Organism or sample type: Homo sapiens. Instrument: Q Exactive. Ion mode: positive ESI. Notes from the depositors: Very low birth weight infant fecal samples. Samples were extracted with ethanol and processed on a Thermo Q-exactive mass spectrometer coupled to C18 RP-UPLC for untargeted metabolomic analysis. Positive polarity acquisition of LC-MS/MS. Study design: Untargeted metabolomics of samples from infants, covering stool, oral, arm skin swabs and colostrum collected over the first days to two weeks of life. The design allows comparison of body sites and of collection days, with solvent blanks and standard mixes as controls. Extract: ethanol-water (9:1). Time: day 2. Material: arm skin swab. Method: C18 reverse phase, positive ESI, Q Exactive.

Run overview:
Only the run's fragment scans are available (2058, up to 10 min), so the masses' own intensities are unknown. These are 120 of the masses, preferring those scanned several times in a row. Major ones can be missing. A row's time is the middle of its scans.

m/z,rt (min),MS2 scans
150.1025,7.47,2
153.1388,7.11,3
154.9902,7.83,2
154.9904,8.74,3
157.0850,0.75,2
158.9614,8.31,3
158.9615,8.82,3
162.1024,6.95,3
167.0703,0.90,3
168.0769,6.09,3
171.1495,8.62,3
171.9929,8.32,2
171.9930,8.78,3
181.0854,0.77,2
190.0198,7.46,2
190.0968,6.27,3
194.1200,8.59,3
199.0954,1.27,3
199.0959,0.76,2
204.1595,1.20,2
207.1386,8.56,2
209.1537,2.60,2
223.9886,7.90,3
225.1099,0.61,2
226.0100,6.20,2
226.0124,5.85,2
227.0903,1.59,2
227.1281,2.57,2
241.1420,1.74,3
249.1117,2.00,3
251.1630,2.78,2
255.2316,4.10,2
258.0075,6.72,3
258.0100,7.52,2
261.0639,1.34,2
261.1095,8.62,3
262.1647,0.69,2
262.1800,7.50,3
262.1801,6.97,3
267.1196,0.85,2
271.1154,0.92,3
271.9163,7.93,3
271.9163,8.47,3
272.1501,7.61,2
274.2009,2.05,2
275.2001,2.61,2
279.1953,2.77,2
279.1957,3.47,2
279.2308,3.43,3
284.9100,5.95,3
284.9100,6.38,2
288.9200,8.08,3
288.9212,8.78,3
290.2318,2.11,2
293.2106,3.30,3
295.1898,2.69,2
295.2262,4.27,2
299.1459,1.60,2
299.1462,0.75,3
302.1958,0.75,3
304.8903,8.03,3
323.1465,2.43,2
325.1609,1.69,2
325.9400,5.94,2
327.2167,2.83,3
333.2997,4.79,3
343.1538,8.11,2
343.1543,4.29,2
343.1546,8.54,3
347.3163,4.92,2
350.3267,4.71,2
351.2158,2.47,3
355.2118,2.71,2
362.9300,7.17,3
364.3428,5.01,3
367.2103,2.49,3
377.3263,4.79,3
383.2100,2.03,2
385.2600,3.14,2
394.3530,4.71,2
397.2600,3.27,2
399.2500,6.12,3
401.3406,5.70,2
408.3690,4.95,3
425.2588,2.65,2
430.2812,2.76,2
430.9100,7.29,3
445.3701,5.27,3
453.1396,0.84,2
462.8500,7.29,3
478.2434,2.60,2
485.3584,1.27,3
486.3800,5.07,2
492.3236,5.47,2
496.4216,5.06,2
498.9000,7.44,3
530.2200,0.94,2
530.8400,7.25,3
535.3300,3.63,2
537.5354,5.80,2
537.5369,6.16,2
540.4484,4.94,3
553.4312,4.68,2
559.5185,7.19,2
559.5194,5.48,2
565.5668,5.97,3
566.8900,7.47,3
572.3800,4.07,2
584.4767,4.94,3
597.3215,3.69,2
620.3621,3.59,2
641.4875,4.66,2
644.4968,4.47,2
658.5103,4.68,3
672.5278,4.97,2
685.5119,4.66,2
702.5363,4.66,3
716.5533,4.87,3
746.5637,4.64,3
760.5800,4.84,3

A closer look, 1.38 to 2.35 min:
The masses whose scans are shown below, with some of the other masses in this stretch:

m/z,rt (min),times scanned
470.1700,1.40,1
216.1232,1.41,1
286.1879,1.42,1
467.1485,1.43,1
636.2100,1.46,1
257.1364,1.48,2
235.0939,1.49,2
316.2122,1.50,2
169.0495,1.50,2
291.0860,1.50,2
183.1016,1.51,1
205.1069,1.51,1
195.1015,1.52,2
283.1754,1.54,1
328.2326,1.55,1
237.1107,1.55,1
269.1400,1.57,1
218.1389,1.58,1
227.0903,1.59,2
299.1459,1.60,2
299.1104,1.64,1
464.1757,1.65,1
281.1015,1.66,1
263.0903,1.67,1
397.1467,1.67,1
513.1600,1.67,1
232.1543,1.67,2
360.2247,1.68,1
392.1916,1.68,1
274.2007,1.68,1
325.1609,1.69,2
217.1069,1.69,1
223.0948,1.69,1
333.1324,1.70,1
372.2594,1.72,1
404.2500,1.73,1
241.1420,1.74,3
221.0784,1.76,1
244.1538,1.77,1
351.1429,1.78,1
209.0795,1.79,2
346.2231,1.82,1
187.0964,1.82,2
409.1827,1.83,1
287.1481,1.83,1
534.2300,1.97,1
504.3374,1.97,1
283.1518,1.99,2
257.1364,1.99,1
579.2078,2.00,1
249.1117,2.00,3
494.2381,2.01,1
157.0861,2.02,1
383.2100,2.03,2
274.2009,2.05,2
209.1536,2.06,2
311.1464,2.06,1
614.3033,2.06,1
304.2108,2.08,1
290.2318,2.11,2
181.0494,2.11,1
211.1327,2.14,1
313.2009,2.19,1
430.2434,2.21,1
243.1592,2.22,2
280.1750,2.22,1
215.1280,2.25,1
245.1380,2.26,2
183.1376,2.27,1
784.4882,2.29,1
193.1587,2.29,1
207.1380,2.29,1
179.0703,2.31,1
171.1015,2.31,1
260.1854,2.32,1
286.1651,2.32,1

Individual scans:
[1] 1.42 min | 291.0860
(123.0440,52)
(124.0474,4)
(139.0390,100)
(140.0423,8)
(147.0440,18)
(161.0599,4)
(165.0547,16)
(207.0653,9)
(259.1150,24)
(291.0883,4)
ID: C15H14O6, seen as [M+H]+. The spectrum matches epicatechin, Oc1cc(O)c2c(c1)OC(c1ccc(O)c(O)c1)C(O)C2 (MSI level 2). The isomer 3`,4,4`,5,7-Pentahydroxyflavan (Oc1cc(O)c2c(c1)OC(c1ccc(O)c(O)c1)CC2O) fits about as well.
Peak formulas, by exact mass: 291.0883 C15H15O6+ precursor | 207.0653 C11H11O4+ (loss of C4H4O2) | 165.0547 C9H9O3+ | 161.0599 C10H9O2+ | 147.0440 C9H7O2+ | 139.0390 C7H7O3+ | 123.0440 C7H7O2+

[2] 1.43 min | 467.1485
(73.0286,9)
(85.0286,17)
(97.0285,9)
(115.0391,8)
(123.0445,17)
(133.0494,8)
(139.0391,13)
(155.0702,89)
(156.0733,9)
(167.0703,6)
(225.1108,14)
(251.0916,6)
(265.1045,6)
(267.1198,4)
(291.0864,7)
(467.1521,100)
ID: Ion formula probably C20H28NaO11+. A better scan would help confirm this. Estimated probability 0.75.
Peak formulas, by exact mass: 467.1521 C20H28NaO11+ precursor | 291.0864 C15H15O6+ | 267.1198 C12H20NaO5+ | 265.1045 C12H18NaO5+ | 251.0916 C13H15O5+ | 167.0703 C9H11O3+ | 155.0702 C8H11O3+ | 139.0391 C7H7O3+ | 133.0494 C5H9O4+ | 123.0445 C7H7O2+ | 115.0391 C5H7O3+ | 97.0285 C5H5O2+ | 85.0286 C4H5O2+ | 73.0286 C3H5O2+

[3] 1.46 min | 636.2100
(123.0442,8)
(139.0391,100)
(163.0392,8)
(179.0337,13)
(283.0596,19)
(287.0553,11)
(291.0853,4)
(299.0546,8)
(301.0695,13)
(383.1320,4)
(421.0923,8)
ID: Ion formula probably C26H39KN5O9S+. Another ion of the same compound would help confirm this. Estimated probability 0.64.
Peak formulas, by exact mass: 123.0442 C7H7O2+

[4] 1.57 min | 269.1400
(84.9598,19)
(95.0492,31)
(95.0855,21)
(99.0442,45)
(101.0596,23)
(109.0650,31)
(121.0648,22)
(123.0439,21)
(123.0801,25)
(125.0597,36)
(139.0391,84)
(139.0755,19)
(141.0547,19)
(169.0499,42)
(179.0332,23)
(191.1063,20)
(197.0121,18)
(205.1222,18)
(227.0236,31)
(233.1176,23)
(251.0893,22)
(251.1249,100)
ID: By mass alone: 95.0855 C7H11+.

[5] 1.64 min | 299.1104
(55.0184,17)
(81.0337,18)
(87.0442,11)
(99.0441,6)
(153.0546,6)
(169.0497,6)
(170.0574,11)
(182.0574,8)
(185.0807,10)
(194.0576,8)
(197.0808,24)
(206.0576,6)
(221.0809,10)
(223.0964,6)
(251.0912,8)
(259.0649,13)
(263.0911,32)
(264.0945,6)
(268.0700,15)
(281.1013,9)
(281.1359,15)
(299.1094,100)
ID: Mass differences fit H2O to 281.1013. Candidate ion formulas, none certain: C14H19O7+ 0.61. The first would be C14H18O7 as [M+H]+. If C14H19O7+: peaks explained: 281.1013 C14H17O6+, 263.0911 C14H15O5+, 251.0912 C13H15O5+, 223.0964 C12H15O4+, 221.0809 C12H13O4+, 197.0808 C10H13O4+, 185.0807 C9H13O4+, 169.0497 C8H9O4+, 153.0546 C8H9O3+, 99.0441 C5H7O2+, 87.0442 C4H7O2+, 81.0337 C5H5O+, 55.0184 C3H3O+.

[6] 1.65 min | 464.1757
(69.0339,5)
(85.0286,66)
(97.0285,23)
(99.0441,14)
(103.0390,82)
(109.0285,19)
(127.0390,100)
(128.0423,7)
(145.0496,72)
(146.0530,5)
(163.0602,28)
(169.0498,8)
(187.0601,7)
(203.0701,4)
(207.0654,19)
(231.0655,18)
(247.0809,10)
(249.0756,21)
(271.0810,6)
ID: [M+NH4]+ of C19H26O12; a weak lead is COc1cc(OC2OC(COC(=O)CC(C)(O)CC(=O)O)C(O)C(O)C2O)ccc1O or something close to it. Estimated probability 0.51.
Candidates for C19H26O12 [M+NH4]+, with the chance of each: COc1cc(OC2OC(COC(=O)CC(C)(O)CC(=O)O)C(O)C(O)C2O)ccc1O, p=0.28 | other, p=0.72
Peak formulas, by exact mass: 271.0810 C12H15O7+ | 249.0756 C13H13O5+ | 247.0809 C10H15O7+ | 231.0655 C13H11O4+ | 207.0654 C11H11O4+ | 203.0701 C12H11O3+ | 187.0601 C8H11O5+ | 169.0498 C8H9O4+ | 163.0602 C6H11O5+ | 145.0496 C6H9O4+ | 127.0390 C6H7O3+ | 109.0285 C6H5O2+ | 103.0390 C4H7O3+ | 99.0441 C5H7O2+ | 97.0285 C5H5O2+ | 85.0286 C4H5O2+ | 69.0339 C4H5O+

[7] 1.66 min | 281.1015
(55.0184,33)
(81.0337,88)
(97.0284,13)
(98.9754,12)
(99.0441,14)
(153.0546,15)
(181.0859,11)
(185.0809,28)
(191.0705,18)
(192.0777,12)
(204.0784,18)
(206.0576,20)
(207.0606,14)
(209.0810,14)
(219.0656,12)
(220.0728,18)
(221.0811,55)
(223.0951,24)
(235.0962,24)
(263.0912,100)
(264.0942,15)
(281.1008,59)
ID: Ion formula probably C12H18NaO6+. Another ion of the same compound would help confirm this. Estimated probability 0.61.
Peak formulas, by exact mass: 281.1008 C12H18NaO6+ precursor | 221.0811 C12H13O4+ | 209.0810 C11H13O4+ | 204.0784 C12H12O3+• | 192.0777 C11H12O3+• | 191.0705 C11H11O3+ | 185.0809 C9H13O4+ (loss of C3H5NaO2) | 181.0859 C10H13O3+ | 153.0546 C8H9O3+ | 99.0441 C5H7O2+ | 97.0284 C5H5O2+ | 81.0337 C5H5O+ | 55.0184 C3H3O+

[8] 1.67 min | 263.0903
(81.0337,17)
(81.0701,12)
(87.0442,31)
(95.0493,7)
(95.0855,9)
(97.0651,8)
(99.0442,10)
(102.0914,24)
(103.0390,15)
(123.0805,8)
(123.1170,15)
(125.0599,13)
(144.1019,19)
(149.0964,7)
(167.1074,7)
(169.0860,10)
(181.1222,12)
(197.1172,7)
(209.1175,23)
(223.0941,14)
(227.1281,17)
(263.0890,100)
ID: [M+Na]+ of C12H16O5; a weak lead is CMPF, CCCc1oc(CCC(=O)O)c(C(=O)O)c1C or something close to it. A better scan would help confirm this. Estimated probability 0.67.
Candidates for C12H16O5 [M+Na]+, with the chance of each: CMPF, CCCc1oc(CCC(=O)O)c(C(=O)O)c1C, p=0.31 | other, p=0.69
Peak formulas, by exact mass: 263.0890 C12H16NaO5+ precursor | 169.0860 C9H13O3+ (loss of C3H3NaO2) | 167.1074 C10H15O2+ (loss of C2HNaO3) | 149.0964 C10H13O+ | 125.0599 C7H9O2+ | 123.1170 C9H15+ | 103.0390 C4H7O3+ | 99.0442 C5H7O2+ | 97.0651 C6H9O+ | 95.0855 C7H11+ | 95.0493 C6H7O+ | 87.0442 C4H7O2+ | 81.0701 C6H9+ | 81.0337 C5H5O+

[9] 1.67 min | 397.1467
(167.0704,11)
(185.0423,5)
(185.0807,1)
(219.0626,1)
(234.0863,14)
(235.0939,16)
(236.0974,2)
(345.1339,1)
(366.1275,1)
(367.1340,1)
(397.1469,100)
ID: [M+Na]+ of C17H26O9; a weak lead is Dihydrosyringin, COc1cc(CCCO)cc(OC)c1OC1OC(CO)C(O)C(O)C1O or something close to it. Estimated probability 0.51.
Candidates for C17H26O9 [M+Na]+, with the chance of each: Dihydrosyringin, COc1cc(CCCO)cc(OC)c1OC1OC(CO)C(O)C(O)C1O, p=0.41 | other, p=0.59
Peak formulas, by exact mass: 397.1469 C17H26NaO9+ precursor | 367.1340 C16H24NaO8+ (loss of CH2O) | 235.0939 C11H16NaO4+ | 234.0863 C11H15NaO4+• | 219.0626 C10H12NaO4+ | 185.0807 C9H13O4+ | 185.0423 C6H10NaO5+ | 167.0704 C9H11O3+

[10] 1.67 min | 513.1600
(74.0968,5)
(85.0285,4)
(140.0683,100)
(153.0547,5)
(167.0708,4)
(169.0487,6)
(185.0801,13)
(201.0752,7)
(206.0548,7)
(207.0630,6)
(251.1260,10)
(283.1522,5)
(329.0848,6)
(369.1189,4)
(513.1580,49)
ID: Likely formula C21H30O13 ([M+Na]+, ion C21H30NaO13+). Much of the strong signal is not assigned to this ion.

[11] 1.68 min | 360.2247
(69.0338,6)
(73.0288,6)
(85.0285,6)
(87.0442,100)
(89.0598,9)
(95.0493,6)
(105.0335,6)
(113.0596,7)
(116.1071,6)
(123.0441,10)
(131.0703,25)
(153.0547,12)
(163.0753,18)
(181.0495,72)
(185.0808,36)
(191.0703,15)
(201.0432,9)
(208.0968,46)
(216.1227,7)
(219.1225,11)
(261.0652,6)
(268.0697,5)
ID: By mass alone: 89.0598 C4H9O2+, 87.0442 C4H7O2+, 85.0285 C4H5O2+, 73.0288 C3H5O2+.

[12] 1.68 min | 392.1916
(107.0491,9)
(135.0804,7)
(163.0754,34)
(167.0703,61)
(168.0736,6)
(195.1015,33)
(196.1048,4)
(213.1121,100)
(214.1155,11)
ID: Appears at about the same time as scan 9, and together they fit one molecule, C17H26O9, as [M+Na]+ there and [M+NH4]+ here. [M+NH4]+ of C17H26O9; a weak lead is Dihydrosyringin, COc1cc(CCCO)cc(OC)c1OC1OC(CO)C(O)C(O)C1O or something close to it. Estimated probability 0.62. Class: Organooxygen compounds.
Peak formulas, by exact mass: 213.1121 C11H17O4+ | 195.1015 C11H15O3+ | 167.0703 C9H11O3+ | 163.0754 C10H11O2+ | 135.0804 C9H11O+ | 107.0491 C7H7O+

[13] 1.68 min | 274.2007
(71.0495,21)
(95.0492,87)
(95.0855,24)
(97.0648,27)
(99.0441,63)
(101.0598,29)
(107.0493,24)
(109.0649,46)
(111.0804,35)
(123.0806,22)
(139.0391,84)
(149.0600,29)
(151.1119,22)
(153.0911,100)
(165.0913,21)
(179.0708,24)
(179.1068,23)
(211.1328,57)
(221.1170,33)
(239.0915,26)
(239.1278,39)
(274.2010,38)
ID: Ion formula C14H28NO4+; adduct and structure open. A better scan would help confirm this. Estimated probability 0.93.
Peak formulas, by exact mass: 274.2010 C14H28NO4+ precursor | 211.1328 C12H19O3+ | 179.1068 C11H15O2+ | 149.0600 C9H9O2+ | 139.0391 C7H7O3+ | 111.0804 C7H11O+ | 109.0649 C7H9O+ | 107.0493 C7H7O+ | 101.0598 C5H9O2+ | 99.0441 C5H7O2+ | 97.0648 C6H9O+ | 95.0855 C7H11+ | 95.0492 C6H7O+ | 71.0495 C4H7O+

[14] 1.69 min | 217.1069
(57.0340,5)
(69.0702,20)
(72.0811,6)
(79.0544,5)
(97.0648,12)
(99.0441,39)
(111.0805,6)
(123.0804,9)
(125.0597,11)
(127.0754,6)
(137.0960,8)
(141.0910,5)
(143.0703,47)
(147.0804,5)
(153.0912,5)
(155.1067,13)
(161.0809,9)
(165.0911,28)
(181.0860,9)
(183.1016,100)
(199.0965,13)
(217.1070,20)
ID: Likely formula C10H16O5 ([M+H]+, ion C10H17O5+). A better scan would help confirm this. Estimated probability 0.76.
Peak formulas, by exact mass: 217.1070 C10H17O5+ precursor | 199.0965 C10H15O4+ (loss of H2O) | 181.0860 C10H13O3+ (loss of 2 H2O) | 161.0809 C7H13O4+ (loss of C3H4O) | 155.1067 C9H15O2+ (loss of CH2O3) | 153.0912 C9H13O2+ (loss of CH2O2 + H2O) | 143.0703 C7H11O3+ (loss of C3H6O2) | 141.0910 C8H13O2+ (loss of C2H4O3) | 137.0960 C9H13O+ (loss of CH4O4) | 127.0754 C7H11O2+ (loss of C3H6O3) | 125.0597 C7H9O2+ (loss of C3H8O3) | 111.0805 C7H11O+ | 99.0441 C5H7O2+ | 97.0648 C6H9O+ | 79.0544 C6H7+ | 69.0702 C5H9+ | 57.0340 C3H5O+

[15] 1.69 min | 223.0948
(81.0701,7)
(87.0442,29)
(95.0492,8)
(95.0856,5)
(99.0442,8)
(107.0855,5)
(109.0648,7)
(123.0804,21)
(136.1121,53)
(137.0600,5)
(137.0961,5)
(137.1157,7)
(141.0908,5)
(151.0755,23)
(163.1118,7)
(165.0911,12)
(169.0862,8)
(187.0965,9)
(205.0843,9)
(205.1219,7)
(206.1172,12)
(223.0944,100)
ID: Likely formula C10H16O4 ([M+Na]+, ion C10H16NaO4+). A better scan would help confirm this. Estimated probability 0.79.
Peak formulas, by exact mass: 223.0944 C10H16NaO4+ precursor | 205.0843 C10H14NaO3+ (loss of H2O) | 187.0965 C9H15O4+ (loss of CHNa) | 169.0862 C9H13O3+ (loss of CH3NaO) | 165.0911 C10H13O2+ | 151.0755 C9H11O2+ | 141.0908 C8H13O2+ (loss of C2H3NaO2) | 137.0961 C9H13O+ (loss of CH3NaO3) | 137.0600 C8H9O2+ | 109.0648 C7H9O+ | 107.0855 C8H11+ | 99.0442 C5H7O2+ | 95.0856 C7H11+ | 95.0492 C6H7O+ | 87.0442 C4H7O2+ | 81.0701 C6H9+

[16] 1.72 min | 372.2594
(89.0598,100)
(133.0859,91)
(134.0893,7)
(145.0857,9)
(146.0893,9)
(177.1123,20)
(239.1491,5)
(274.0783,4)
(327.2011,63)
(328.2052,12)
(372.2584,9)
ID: Likely formula C16H34O8 ([M+NH4]+, ion C16H38NO8+). Estimated probability 0.86.
Peak formulas, by exact mass: 372.2584 C16H38NO8+ precursor | 327.2011 C14H31O8+ (loss of C2H7N) | 239.1491 C10H23O6+ | 177.1123 C8H17O4+ | 145.0857 C7H13O3+ | 133.0859 C6H13O3+ | 89.0598 C4H9O2+

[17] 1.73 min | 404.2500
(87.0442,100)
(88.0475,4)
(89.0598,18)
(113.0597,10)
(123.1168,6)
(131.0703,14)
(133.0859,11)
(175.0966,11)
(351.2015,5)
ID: Ion formula probably C16H38NO10+. Another ion of the same compound would help confirm this. Estimated probability 0.63.
Peak formulas, by exact mass: 351.2015 C16H31O8+ (loss of 2 H2O + NH3) | 175.0966 C8H15O4+ | 133.0859 C6H13O3+ | 131.0703 C6H11O3+ | 123.1168 C9H15+ | 113.0597 C6H9O2+ | 89.0598 C4H9O2+ | 87.0442 C4H7O2+

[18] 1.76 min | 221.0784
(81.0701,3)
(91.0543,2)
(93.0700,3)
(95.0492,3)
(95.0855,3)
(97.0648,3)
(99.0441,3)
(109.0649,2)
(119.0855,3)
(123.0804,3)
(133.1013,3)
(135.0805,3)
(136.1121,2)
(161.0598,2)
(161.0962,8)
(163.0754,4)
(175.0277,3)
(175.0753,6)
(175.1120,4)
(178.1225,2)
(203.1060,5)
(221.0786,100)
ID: Likely formula C10H14O4 ([M+Na]+, ion C10H14NaO4+). A better scan would help confirm this. Estimated probability 0.73.
Peak formulas, by exact mass: 221.0786 C10H14NaO4+ precursor | 163.0754 C10H11O2+ | 161.0598 C10H9O2+ | 135.0805 C9H11O+ (loss of CH3NaO3) | 119.0855 C9H11+ | 109.0649 C7H9O+ | 99.0441 C5H7O2+ | 97.0648 C6H9O+ | 95.0855 C7H11+ | 95.0492 C6H7O+ | 93.0700 C7H9+ | 91.0543 C7H7+ | 81.0701 C6H9+

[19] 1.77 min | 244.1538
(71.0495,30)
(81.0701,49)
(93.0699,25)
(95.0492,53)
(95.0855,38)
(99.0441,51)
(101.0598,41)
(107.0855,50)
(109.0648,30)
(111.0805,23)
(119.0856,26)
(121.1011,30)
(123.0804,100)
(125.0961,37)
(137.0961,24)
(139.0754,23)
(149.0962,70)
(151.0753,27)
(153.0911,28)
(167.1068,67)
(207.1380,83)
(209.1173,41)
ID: Likely formula C12H18O4 ([M+NH4]+, ion C12H22NO4+). Estimated probability 0.81.
Peak formulas, by exact mass: 209.1173 C12H17O3+ (loss of H2O + NH3) | 167.1068 C10H15O2+ (loss of C2H7NO2) | 153.0911 C9H13O2+ (loss of C3H9NO2) | 151.0753 C9H11O2+ | 149.0962 C10H13O+ | 139.0754 C8H11O2+ | 137.0961 C9H13O+ | 119.0856 C9H11+ | 111.0805 C7H11O+ | 109.0648 C7H9O+ | 107.0855 C8H11+ | 101.0598 C5H9O2+ | 99.0441 C5H7O2+ | 95.0855 C7H11+ | 95.0492 C6H7O+ | 93.0699 C7H9+ | 81.0701 C6H9+ | 71.0495 C4H7O+

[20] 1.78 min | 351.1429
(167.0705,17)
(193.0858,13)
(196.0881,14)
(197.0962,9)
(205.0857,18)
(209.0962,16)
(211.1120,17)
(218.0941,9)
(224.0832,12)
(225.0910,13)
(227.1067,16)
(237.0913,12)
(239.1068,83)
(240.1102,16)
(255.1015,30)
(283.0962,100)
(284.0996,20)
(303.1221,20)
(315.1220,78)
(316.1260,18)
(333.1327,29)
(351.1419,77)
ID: Mass differences fit H2O to 333.1327, 2 H2O to 315.1220, C6H10O4 to 205.0857. Candidate ion formulas, none certain: C17H20N4NaO3+ 0.11.

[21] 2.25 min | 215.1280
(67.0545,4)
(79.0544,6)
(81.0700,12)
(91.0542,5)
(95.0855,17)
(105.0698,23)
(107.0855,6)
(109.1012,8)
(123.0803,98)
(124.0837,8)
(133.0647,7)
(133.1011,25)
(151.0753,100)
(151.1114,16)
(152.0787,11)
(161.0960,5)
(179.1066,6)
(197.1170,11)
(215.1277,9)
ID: Ion formula C11H19O4+; adduct and structure open. Estimated probability 1.00.
Peak formulas, by exact mass: 215.1277 C11H19O4+ precursor | 197.1170 C11H17O3+ (loss of H2O) | 179.1066 C11H15O2+ (loss of 2 H2O) | 161.0960 C11H13O+ (loss of 3 H2O) | 151.1114 C10H15O+ (loss of CH2O2 + H2O) | 151.0753 C9H11O2+ | 133.1011 C10H13+ | 133.0647 C9H9O+ | 109.1012 C8H13+ | 107.0855 C8H11+ | 105.0698 C8H9+ | 95.0855 C7H11+ | 91.0542 C7H7+ | 81.0700 C6H9+ | 79.0544 C6H7+ | 67.0545 C5H7+

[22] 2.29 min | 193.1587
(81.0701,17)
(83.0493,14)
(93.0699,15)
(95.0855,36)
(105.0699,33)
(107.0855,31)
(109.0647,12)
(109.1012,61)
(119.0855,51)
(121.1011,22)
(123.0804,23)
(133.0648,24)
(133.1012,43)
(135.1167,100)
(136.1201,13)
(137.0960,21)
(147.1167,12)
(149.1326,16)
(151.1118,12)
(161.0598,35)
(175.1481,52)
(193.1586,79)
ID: Ion formula C13H21O+; adduct and structure open. Estimated probability 1.00.
Candidates, with the chance of each: Ionone, CC(=O)C=CC1C(C)=CCCC1(C)C as [M+H]+, p=0.16 | pseudoionone, CC(=O)C=CC=C(C)CCC=C(C)C as [M+H]+, p=0.07 | 4-[(E)-3-hydroxybut-1-enyl]-3,3,5-trimethylcyclohexan-1-one, CC(O)C=CC1C(C)CC(=O)CC1(C)C as [M+H-H2O]+, p=0.07 | 5-hydroxy-6,10-dimethylundeca-3,9-dien-2-one, CC(=O)C=CC(O)C(C)CCC=C(C)C as [M+H-H2O]+, p=0.05 | other, p=0.65
Peak formulas, by exact mass: 193.1586 C13H21O+ precursor | 175.1481 C13H19+ (loss of H2O) | 151.1118 C10H15O+ (loss of C3H6) | 149.1326 C11H17+ (loss of C2H4O) | 147.1167 C11H15+ (loss of C2H6O) | 137.0960 C9H13O+ (loss of C4H8) | 135.1167 C10H15+ (loss of C3H6O) | 133.1012 C10H13+ (loss of C3H8O) | 119.0855 C9H11+ (loss of C4H10O) | 109.1012 C8H13+ (loss of C5H8O) | 109.0647 C7H9O+ (loss of C6H12) | 107.0855 C8H11+ (loss of C5H10O) | 105.0699 C8H9+ (loss of C5H12O) | 95.0855 C7H11+ (loss of C6H10O) | 93.0699 C7H9+ | 83.0493 C5H7O+ | 81.0701 C6H9+

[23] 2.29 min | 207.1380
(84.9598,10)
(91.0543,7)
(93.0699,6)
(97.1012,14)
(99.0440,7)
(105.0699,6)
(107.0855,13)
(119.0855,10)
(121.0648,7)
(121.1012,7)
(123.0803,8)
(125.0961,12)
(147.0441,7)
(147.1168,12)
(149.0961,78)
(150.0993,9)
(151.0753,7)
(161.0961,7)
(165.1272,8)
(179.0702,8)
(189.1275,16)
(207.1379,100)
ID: Ion formula C13H19O2+; adduct and structure open. Estimated probability 1.00.
Peak formulas, by exact mass: 207.1379 C13H19O2+ precursor | 189.1275 C13H17O+ (loss of H2O) | 165.1272 C11H17O+ (loss of C2H2O) | 161.0961 C11H13O+ (loss of C2H6O) | 151.0753 C9H11O2+ (loss of C4H8) | 149.0961 C10H13O+ (loss of C3H6O) | 147.1168 C11H15+ (loss of C2H4O2) | 121.0648 C8H9O+ (loss of C5H10O) | 119.0855 C9H11+ (loss of C4H8O2) | 107.0855 C8H11+ | 105.0699 C8H9+ | 99.0440 C5H7O2+ | 97.1012 C7H13+ | 93.0699 C7H9+ | 91.0543 C7H7+

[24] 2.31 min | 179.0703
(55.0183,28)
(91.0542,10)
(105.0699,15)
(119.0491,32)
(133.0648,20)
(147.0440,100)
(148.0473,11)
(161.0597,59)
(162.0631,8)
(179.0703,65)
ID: Neutral formula C10H10O3 ([M+H]+); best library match Coniferyl aldehyde, SMILES COc1cc(C=CC=O)ccc1O.
Peak formulas, by exact mass: 179.0703 C10H11O3+ precursor | 161.0597 C10H9O2+ (loss of H2O) | 147.0440 C9H7O2+ coumaroyl acylium | 133.0648 C9H9O+ (loss of CH2O2) | 119.0491 C8H7O+ (loss of C2H4O2) | 105.0699 C8H9+ (loss of C2H2O3) | 91.0542 C7H7+ benzyl/tropylium | 55.0183 C3H3O+

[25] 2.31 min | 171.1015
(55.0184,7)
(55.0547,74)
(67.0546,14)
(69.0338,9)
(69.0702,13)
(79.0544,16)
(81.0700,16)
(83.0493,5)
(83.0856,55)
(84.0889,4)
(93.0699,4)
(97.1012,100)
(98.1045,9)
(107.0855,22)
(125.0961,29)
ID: Ion formula C9H15O3+; adduct and structure open. Estimated probability 1.00.
Peak formulas, by exact mass: 107.0855 C8H11+ (loss of CH2O2 + H2O) | 97.1012 C7H13+ (loss of C2H2O3) | 93.0699 C7H9+ (loss of C2H6O3) | 83.0856 C6H11+ (loss of C3H4O3) | 83.0493 C5H7O+ (loss of C4H8O2) | 81.0700 C6H9+ (loss of C3H6O3) | 79.0544 C6H7+ (loss of C3H8O3) | 69.0702 C5H9+ | 69.0338 C4H5O+ | 67.0546 C5H7+ | 55.0547 C4H7+ | 55.0184 C3H3O+

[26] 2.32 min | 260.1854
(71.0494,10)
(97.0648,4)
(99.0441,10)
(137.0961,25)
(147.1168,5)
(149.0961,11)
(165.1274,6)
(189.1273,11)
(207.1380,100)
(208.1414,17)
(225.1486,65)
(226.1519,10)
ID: Likely formula C13H22O4 ([M+NH4]+, ion C13H26NO4+). Estimated probability 0.99.
Peak formulas, by exact mass: 225.1486 C13H21O3+ (loss of H2O + NH3) | 207.1380 C13H19O2+ (loss of 2 H2O + NH3) | 189.1273 C13H17O+ | 165.1274 C11H17O+ | 149.0961 C10H13O+ | 147.1168 C11H15+ | 137.0961 C9H13O+ | 99.0441 C5H7O2+ | 97.0648 C6H9O+ | 71.0494 C4H7O+

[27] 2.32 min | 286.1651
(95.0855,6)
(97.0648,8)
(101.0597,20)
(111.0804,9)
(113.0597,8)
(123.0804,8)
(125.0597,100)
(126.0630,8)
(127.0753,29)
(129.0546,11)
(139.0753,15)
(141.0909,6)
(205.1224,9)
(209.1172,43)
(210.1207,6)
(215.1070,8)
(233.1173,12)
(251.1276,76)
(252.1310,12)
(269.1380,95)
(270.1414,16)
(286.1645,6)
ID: Likely formula C14H20O5 ([M+NH4]+, ion C14H24NO5+). Estimated probability 0.98.
Candidates for C14H20O5 [M+NH4]+, with the chance of each: CC1(C2CCC(C3(C)CCC(=O)O3)O2)CCC(=O)O1, p=0.47 | other, p=0.53
Peak formulas, by exact mass: 286.1645 C14H24NO5+ precursor | 269.1380 C14H21O5+ (loss of NH3) | 251.1276 C14H19O4+ (loss of H2O + NH3) | 233.1173 C14H17O3+ (loss of 2 H2O + NH3) | 215.1070 C14H15O2+ | 209.1172 C12H17O3+ (loss of C2H7NO2) | 205.1224 C13H17O2+ | 141.0909 C8H13O2+ | 139.0753 C8H11O2+ | 129.0546 C6H9O3+ | 127.0753 C7H11O2+ | 125.0597 C7H9O2+ | 113.0597 C6H9O2+ | 111.0804 C7H11O+ | 101.0597 C5H9O2+ | 97.0648 C6H9O+ | 95.0855 C7H11+

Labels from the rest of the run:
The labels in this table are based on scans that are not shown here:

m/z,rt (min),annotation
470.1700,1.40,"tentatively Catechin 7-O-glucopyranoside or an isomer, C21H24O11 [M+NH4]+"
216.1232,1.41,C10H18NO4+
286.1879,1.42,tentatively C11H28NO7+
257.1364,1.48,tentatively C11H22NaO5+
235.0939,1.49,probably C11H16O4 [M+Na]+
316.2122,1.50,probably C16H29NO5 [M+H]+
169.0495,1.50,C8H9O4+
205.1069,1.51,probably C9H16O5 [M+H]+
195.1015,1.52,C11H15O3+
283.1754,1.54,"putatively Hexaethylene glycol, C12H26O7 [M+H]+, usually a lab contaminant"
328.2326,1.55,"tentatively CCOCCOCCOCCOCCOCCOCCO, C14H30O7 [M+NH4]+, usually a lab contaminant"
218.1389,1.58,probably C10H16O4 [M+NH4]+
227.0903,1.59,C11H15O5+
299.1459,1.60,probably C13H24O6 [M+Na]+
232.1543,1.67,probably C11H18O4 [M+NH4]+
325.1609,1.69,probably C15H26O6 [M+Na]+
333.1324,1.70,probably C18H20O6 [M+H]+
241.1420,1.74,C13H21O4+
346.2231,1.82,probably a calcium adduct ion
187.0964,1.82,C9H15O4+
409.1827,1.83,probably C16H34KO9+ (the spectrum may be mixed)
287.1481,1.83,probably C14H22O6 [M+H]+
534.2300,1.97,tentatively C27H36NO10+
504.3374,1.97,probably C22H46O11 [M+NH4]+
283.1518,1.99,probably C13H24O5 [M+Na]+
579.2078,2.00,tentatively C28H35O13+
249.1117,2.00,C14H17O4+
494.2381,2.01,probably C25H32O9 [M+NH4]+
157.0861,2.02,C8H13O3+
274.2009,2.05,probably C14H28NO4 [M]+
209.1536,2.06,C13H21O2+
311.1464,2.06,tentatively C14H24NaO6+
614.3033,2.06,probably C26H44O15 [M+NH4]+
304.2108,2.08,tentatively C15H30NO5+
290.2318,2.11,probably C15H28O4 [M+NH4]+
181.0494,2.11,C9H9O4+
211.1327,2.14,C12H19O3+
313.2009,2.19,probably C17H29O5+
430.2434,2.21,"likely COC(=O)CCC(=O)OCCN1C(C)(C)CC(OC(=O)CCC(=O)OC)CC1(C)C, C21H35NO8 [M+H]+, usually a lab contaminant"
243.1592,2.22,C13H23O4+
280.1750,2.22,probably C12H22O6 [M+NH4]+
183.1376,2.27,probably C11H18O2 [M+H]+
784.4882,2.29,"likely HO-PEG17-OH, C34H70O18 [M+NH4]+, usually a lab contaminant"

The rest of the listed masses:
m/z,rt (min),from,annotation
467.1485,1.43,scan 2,tentatively C20H28NaO11+
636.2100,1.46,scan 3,tentatively C26H39KN5O9S+
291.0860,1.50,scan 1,"putatively epicatechin or an isomer, C15H14O6 [M+H]+"
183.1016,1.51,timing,probably [M+H-H2O]+ of the molecule that gives 218.1389 (C10H16O4)
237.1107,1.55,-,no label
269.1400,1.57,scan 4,no label
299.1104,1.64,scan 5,no label
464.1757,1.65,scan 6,"tentatively COc1cc(OC2OC(COC(=O)CC(C)(O)CC(=O)O)C(O)C(O)C2O)ccc1O or an isomer, C19H26O12 [M+NH4]+"
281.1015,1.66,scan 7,tentatively C12H18NaO6+
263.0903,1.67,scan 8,"tentatively CMPF or an isomer, C12H16O5 [M+Na]+"
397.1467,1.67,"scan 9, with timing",probably [M+Na]+ of the molecule that gives 392.1916 (tentatively Dihydrosyringin or an isomer)
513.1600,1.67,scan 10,probably C21H30O13 [M+Na]+ (the spectrum may be mixed)
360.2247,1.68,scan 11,no label
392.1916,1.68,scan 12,"tentatively Dihydrosyringin or an isomer, C17H26O9 [M+NH4]+"
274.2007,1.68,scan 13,probably C14H28NO4+
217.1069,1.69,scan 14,probably C10H16O5 [M+H]+
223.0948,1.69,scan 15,probably C10H16O4 [M+Na]+
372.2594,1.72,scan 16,probably C16H34O8 [M+NH4]+
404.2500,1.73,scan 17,tentatively C16H38NO10+
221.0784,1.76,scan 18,probably C10H14O4 [M+Na]+
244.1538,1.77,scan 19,probably C12H18O4 [M+NH4]+
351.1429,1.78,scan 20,no label
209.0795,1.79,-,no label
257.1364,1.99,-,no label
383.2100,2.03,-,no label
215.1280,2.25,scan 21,C11H19O4+
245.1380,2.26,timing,probably [M+H-H2O]+ of the molecule that gives 280.1750 (C12H22O6)
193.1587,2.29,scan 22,C13H21O+
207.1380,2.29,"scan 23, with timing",probably [M+H-2H2O]+ of the molecule that gives 260.1854 (C13H22O4)
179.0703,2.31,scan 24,"putatively Coniferyl aldehyde, C10H10O3 [M+H]+"
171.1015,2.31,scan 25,C9H15O3+
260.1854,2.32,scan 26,probably C13H22O4 [M+NH4]+
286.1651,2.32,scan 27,probably C14H20O5 [M+NH4]+

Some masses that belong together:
- At 1.58 min, 2 masses probably come from one molecule, C10H16O4: 218.1389 [M+NH4]+ and 183.1016 [M+H-H2O]+.
- At 1.68 min, 2 masses probably come from one molecule, tentatively Dihydrosyringin or an isomer (C17H26O9): 392.1916 [M+NH4]+ and 397.1467 [M+Na]+.
- At 2.22 min, 2 masses probably come from one molecule, C12H22O6: 280.1750 [M+NH4]+ and 245.1380 [M+H-H2O]+.
- At 2.32 min, 2 masses probably come from one molecule, C13H22O4: 260.1854 [M+NH4]+ and 207.1380 [M+H-2H2O]+.